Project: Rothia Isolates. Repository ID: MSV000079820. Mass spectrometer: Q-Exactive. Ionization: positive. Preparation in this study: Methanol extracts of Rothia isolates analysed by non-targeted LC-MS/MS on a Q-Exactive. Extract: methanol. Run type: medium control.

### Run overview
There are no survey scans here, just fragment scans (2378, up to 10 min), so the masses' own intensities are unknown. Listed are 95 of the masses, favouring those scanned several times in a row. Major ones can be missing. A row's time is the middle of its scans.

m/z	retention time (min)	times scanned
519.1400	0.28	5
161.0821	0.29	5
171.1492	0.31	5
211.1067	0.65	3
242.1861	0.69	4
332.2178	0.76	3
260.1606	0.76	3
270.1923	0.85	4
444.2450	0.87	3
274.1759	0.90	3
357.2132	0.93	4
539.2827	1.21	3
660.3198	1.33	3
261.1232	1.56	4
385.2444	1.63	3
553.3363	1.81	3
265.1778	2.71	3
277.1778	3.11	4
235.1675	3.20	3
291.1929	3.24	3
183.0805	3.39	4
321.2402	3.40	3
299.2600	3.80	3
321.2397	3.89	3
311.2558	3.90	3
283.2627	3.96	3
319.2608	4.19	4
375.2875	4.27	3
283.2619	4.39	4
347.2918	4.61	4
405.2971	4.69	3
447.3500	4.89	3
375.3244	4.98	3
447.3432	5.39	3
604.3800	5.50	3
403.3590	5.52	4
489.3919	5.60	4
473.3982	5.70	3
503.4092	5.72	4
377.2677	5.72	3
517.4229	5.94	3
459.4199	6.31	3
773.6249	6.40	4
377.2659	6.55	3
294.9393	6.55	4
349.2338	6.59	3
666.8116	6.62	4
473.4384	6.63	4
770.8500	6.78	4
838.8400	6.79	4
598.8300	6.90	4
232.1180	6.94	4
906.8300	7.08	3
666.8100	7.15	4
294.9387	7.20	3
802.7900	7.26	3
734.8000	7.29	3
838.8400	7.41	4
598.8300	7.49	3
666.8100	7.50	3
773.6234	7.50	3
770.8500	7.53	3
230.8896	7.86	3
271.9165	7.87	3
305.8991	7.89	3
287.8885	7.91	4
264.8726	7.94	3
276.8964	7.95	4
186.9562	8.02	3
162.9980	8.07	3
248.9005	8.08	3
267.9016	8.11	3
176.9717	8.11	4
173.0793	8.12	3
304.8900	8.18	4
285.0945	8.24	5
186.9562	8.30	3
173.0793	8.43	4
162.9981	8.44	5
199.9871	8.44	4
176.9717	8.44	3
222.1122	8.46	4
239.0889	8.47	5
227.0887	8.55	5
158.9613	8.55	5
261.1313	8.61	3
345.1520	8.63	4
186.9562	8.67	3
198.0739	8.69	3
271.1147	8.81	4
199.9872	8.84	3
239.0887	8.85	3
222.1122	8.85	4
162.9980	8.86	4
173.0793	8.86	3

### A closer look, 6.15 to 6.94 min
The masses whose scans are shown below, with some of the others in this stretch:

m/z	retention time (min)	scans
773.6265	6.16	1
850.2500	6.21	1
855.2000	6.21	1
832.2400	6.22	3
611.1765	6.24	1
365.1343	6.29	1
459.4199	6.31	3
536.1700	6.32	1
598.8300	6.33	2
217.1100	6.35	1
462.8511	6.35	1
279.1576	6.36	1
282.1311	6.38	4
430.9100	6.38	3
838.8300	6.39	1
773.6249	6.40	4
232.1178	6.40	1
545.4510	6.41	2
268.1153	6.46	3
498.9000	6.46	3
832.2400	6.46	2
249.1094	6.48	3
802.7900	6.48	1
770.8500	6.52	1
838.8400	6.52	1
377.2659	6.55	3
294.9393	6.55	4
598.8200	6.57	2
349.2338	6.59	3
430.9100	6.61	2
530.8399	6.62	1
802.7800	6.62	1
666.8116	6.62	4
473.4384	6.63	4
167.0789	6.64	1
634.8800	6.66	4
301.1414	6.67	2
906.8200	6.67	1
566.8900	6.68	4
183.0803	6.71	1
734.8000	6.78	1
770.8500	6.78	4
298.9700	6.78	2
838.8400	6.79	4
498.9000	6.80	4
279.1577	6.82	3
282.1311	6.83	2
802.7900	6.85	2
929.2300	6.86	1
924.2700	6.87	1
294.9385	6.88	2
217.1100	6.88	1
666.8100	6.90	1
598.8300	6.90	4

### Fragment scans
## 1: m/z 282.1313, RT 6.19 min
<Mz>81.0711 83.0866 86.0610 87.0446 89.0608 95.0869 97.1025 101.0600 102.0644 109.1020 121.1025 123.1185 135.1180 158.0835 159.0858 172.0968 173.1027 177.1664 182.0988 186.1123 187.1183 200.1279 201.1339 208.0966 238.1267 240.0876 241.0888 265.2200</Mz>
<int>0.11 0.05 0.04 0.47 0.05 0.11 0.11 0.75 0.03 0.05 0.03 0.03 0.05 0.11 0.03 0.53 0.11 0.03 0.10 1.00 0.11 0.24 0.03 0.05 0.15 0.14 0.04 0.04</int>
Low-mass fragments fit 172.0968 C8H14NO3+, 101.0600 C5H9O2+, 87.0446 C4H7O2+.

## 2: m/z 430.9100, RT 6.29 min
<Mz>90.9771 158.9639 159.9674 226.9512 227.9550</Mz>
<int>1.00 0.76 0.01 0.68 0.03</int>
Reads as salt cluster ion. Confidence 0.80.

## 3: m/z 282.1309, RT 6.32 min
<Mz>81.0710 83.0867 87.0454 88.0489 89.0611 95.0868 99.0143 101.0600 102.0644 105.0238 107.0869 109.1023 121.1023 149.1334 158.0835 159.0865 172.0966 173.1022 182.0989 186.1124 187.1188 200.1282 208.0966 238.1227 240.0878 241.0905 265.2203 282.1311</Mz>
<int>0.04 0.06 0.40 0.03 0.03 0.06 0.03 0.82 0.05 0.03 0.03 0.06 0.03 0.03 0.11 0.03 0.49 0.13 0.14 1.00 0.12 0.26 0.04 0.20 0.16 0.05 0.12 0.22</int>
Low-mass fragments fit 172.0966 C8H14NO3+, 101.0600 C5H9O2+.

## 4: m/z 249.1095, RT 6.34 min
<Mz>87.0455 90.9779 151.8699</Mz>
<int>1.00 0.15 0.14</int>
Best ion formula, uncertain: C12H18NaO4+.

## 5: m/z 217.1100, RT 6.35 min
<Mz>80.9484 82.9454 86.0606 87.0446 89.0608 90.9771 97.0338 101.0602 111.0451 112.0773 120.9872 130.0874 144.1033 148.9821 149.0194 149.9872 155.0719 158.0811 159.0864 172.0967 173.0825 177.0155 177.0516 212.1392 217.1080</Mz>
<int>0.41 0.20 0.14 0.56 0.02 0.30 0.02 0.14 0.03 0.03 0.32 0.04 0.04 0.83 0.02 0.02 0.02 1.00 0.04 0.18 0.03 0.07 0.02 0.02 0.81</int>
Low-mass fragments fit 86.0606 C4H8NO+.

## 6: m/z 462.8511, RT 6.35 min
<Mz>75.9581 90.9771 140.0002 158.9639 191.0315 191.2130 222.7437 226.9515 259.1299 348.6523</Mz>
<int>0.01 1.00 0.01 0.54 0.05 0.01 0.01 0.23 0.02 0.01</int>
Likely salt cluster ion: C4H8O10Cl2Na6K+. Confidence 0.87.

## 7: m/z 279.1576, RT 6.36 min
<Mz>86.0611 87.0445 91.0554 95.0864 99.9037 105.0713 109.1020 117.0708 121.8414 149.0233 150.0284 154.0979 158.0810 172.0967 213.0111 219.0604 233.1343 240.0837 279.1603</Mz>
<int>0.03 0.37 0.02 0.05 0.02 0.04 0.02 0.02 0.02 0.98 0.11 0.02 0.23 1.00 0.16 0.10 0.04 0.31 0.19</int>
C16H23O4+; most likely C16H22O4 as [M+H]+. No structure assigned.

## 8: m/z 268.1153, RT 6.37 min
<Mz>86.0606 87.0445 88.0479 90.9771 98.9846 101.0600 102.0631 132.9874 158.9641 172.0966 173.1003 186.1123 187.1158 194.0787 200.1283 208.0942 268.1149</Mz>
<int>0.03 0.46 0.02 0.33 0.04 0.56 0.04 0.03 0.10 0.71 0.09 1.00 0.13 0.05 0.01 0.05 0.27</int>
C11H19NNaO5+; most likely C11H19NO5 as [M+Na]+. No structure assigned. Confidence 0.85. Class: Carboxylic acids and derivatives. This ion alone may not settle the call.
Fragment ions:
m/z 87.0445 C4H7O2+
m/z 101.0600 C5H9O2+
m/z 172.0966 C8H14NO3+ (C3H5NaO2 lost)
m/z 186.1123 C9H16NO3+ (C2H3NaO2 lost)
m/z 194.0787 C8H13NNaO3+ (C3H6O2 lost)
m/z 208.0942 C9H15NNaO3+ (C2H4O2 lost)
m/z 268.1149 C11H19NNaO5+ (precursor)

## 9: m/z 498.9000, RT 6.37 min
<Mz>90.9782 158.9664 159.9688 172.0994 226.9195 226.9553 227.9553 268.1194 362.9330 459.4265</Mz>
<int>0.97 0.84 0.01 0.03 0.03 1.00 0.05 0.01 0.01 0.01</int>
Reads as salt cluster ion. Confidence 0.96.

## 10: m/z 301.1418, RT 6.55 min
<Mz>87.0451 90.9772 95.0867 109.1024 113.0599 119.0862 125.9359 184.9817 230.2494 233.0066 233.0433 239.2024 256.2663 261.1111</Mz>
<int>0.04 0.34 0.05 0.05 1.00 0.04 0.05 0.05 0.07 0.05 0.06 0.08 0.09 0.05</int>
Best ion formula, uncertain: C16H22NaO4+. This ion alone may not settle the call. Confidence 0.57.
Fragment ions:
m/z 113.0599 C6H9O2+
m/z 119.0862 C9H11+

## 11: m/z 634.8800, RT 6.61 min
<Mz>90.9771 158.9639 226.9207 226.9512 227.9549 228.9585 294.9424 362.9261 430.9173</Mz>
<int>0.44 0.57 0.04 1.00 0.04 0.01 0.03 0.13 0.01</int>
Reads as salt cluster ion. Confidence 0.80.

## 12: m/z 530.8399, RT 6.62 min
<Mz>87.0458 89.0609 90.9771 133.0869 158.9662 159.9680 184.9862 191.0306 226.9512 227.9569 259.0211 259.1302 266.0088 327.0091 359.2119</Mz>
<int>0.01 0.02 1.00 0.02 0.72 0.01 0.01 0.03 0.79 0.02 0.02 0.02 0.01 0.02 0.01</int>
Likely salt cluster ion: C5H9O12Cl2Na7K+. Confidence 0.85.

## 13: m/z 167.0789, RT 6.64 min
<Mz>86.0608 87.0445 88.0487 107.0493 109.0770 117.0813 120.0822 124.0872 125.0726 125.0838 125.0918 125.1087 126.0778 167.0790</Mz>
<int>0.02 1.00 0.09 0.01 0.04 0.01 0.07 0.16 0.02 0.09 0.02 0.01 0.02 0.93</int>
Low-mass fragments fit 87.0445 C4H7O2+.

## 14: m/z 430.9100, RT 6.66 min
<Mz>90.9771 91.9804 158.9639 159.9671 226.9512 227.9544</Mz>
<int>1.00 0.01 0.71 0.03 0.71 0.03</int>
Reads as salt cluster ion. Confidence 0.80.

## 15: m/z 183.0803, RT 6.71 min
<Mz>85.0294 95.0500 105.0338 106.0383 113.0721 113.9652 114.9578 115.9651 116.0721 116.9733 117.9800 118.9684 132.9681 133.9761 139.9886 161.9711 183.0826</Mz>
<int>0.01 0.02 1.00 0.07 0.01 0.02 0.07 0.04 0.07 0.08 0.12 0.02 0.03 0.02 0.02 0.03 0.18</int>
[M+H]+ of C13H10O; probably Benzophenone, O=C(c1ccccc1)c1ccccc1 or a near isomer. Confidence 0.78.
Ranked candidates for C13H10O [M+H]+:
Benzophenone, O=C(c1ccccc1)c1ccccc1 (0.43)
none of these (0.57)
Fragment ions:
m/z 105.0338 C7H5O+ (C6H6 lost)
m/z 183.0826 C13H11O+ (precursor)

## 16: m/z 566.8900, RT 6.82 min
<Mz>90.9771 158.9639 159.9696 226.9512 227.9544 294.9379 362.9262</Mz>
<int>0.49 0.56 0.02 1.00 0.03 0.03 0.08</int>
Reads as salt cluster ion. Confidence 0.80.

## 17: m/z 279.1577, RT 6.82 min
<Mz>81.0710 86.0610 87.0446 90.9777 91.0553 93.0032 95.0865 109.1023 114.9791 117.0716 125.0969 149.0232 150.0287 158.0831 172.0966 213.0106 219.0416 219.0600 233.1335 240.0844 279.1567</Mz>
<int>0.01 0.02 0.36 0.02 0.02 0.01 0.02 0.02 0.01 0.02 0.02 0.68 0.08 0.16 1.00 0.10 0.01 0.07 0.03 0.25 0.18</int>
C16H23O4+; most likely C16H22O4 as [M+H]+. No structure assigned.

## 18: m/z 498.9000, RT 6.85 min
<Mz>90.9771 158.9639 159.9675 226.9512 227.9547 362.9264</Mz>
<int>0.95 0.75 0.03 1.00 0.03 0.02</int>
Reads as salt cluster ion. Confidence 0.96.

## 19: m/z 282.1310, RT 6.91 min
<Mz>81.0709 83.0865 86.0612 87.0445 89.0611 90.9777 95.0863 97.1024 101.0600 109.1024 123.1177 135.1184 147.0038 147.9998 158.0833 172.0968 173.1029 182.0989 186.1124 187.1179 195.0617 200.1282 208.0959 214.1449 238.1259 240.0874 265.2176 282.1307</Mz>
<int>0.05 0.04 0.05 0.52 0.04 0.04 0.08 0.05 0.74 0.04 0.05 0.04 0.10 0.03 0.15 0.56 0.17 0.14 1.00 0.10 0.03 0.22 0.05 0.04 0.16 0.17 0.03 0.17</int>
Low-mass fragments fit 172.0968 C8H14NO3+, 101.0600 C5H9O2+, 87.0445 C4H7O2+.

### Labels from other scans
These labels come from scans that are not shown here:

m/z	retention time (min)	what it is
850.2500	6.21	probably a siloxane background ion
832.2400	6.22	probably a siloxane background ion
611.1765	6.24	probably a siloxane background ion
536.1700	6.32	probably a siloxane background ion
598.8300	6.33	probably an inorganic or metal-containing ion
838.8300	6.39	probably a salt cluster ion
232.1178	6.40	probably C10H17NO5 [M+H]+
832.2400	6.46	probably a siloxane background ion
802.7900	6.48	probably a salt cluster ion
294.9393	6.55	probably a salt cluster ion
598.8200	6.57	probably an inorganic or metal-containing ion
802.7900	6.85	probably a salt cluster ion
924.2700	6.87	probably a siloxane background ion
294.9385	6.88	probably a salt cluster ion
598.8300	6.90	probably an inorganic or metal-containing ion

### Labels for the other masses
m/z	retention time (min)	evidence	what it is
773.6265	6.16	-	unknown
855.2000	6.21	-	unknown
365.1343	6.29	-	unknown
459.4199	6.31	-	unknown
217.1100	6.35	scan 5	unknown
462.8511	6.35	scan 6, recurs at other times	probably a salt cluster ion (perhaps background, or a peak's tail)
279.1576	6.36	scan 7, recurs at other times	probably C16H22O4 [M+H]+ (perhaps background, or a peak's tail)
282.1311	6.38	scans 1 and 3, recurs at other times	unknown (perhaps background, or a peak's tail)
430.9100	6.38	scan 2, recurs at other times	probably a salt cluster ion (perhaps background, or a peak's tail)
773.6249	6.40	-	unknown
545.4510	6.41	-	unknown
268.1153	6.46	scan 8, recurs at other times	probably C11H19NO5 [M+Na]+ (perhaps background, or a peak's tail)
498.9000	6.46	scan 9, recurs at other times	probably a salt cluster ion (perhaps background, or a peak's tail)
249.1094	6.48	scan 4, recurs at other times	tentatively C12H18NaO4+ (perhaps background, or a peak's tail)
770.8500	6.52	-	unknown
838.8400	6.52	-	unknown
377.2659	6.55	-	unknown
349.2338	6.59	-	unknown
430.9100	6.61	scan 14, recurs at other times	probably a salt cluster ion (perhaps background, or a peak's tail)
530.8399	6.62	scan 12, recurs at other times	probably a salt cluster ion (perhaps background, or a peak's tail)
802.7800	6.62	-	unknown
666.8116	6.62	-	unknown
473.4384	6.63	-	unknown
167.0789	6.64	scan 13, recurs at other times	unknown (perhaps background, or a peak's tail)
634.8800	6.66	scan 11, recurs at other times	probably a salt cluster ion (perhaps background, or a peak's tail)
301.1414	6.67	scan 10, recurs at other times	tentatively C16H22NaO4+ (perhaps background, or a peak's tail)
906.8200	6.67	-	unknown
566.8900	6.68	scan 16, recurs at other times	probably a salt cluster ion (perhaps background, or a peak's tail)
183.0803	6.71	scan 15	likely Benzophenone or an isomer, C13H10O [M+H]+, usually a lab contaminant
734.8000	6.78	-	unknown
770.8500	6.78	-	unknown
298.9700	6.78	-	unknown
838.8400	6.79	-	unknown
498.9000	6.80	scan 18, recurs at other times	probably a salt cluster ion (perhaps background, or a peak's tail)
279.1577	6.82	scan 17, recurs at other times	probably C16H22O4 [M+H]+ (perhaps background, or a peak's tail)
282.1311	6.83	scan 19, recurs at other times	unknown (perhaps background, or a peak's tail)
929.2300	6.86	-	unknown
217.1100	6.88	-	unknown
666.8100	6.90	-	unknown